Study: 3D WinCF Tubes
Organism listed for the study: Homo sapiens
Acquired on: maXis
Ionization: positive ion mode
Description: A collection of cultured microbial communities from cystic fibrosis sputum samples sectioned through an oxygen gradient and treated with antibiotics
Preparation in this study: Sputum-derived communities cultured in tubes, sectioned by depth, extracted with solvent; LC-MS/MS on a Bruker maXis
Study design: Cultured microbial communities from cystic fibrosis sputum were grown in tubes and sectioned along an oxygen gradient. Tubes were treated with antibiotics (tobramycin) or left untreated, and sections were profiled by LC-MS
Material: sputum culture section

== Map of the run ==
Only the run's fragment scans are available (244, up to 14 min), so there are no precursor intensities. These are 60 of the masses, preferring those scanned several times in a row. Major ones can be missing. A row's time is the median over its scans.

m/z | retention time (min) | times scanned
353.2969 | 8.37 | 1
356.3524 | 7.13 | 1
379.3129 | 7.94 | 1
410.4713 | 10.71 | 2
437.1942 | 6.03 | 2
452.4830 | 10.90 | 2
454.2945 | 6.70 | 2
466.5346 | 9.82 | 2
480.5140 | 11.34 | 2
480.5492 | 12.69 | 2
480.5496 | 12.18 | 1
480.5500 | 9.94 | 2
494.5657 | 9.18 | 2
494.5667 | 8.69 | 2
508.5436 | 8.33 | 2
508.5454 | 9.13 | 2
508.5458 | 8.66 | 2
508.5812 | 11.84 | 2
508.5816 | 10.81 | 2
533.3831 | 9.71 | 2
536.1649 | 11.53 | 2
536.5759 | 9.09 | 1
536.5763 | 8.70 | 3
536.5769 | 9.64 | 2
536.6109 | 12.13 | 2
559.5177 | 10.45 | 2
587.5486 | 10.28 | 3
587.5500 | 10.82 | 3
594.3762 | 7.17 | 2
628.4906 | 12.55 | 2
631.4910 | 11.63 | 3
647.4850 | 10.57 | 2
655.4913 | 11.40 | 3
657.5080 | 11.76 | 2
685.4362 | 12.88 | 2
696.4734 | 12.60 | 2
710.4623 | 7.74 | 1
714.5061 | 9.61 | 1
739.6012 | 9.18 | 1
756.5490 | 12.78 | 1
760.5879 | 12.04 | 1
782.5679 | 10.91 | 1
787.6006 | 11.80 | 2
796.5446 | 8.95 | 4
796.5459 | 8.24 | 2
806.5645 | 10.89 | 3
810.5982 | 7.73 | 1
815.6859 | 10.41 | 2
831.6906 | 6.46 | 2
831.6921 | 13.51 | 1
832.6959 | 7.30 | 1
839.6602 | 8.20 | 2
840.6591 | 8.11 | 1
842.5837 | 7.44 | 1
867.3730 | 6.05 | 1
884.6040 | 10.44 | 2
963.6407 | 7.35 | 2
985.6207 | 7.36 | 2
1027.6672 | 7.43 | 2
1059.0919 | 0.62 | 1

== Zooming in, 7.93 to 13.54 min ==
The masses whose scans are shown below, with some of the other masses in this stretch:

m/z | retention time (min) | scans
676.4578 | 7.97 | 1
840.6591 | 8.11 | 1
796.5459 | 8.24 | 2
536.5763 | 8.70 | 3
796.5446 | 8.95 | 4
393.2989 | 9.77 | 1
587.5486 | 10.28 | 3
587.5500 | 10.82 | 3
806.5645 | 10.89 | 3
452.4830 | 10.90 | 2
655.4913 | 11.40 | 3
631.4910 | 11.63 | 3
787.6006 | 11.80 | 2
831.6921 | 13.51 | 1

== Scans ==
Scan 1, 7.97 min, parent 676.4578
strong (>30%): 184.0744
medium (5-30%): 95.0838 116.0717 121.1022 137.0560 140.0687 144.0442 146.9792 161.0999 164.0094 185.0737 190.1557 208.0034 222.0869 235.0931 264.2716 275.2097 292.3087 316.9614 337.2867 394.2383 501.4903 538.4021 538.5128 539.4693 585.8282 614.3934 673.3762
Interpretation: Ion formula probably C35H67NO9P+. This scan alone may not settle the call.
Assigned peaks:
- 95.0838 = C7H11+
- 140.0687 = C7H10NO2+
- 144.0442 = C9H6NO+
- 164.0094 = C4H7NO4P+
- 222.0869 = C8H17NO4P+
- 538.4021 = C31H57NO4P+ loss of C4H10O5
- 539.4693 = C33H63O5+ loss of C2H4NO4P

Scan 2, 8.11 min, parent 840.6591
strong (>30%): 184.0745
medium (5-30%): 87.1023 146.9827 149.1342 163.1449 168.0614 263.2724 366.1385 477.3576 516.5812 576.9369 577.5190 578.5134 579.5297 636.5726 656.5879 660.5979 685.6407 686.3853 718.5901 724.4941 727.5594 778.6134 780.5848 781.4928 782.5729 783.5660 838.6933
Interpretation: Tentatively the lipid PC O-40:5 (C48H88NO7P, [M+NH4]+). What was isolated is the M+1 isotope of that ion.

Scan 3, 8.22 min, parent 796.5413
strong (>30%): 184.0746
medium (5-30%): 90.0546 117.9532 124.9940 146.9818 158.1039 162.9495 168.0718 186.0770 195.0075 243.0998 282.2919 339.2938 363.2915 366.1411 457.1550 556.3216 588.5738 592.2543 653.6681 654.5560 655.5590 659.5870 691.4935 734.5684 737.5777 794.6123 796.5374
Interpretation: Tentatively the lipid PC 36:5;O (C44H78NO9P, [M+H]+). This scan alone may not settle the call.
Assigned peaks:
- 90.0546 = C3H8NO2+
- 796.5374 = C44H79NO9P+ precursor

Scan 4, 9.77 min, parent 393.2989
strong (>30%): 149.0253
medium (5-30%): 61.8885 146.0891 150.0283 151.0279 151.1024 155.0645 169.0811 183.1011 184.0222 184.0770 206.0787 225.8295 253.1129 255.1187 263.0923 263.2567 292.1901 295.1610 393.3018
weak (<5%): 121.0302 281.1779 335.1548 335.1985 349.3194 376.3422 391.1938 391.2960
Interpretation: Ion formula probably C22H42NaO4+. This scan alone may not settle the call. Much of the strong signal is not assigned to this ion.

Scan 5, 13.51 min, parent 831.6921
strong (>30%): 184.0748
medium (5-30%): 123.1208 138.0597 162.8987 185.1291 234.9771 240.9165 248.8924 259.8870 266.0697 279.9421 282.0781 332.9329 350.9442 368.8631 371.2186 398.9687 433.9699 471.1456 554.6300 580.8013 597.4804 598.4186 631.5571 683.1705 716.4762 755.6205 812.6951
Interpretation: Ion formula probably C47H96N2O7P+. This scan alone may not settle the call. Much of the strong signal is not assigned to this ion.

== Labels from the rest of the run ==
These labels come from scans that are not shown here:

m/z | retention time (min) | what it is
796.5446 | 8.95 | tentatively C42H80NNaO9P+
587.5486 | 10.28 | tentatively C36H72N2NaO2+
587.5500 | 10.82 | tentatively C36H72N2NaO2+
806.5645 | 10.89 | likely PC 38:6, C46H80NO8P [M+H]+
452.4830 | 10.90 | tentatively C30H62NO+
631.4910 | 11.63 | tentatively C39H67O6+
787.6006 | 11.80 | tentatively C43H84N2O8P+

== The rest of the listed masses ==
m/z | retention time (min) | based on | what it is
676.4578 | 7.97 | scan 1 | tentatively C35H67NO9P+
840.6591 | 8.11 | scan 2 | perhaps an isotope peak of C48H92N2O7P+
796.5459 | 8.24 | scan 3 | tentatively PC 36:5;O, C44H78NO9P [M+H]+
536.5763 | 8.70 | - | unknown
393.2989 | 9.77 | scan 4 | tentatively C22H42NaO4+ (the spectrum may be mixed)
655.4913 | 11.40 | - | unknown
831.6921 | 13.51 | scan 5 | tentatively C47H96N2O7P+ (the spectrum may be mixed)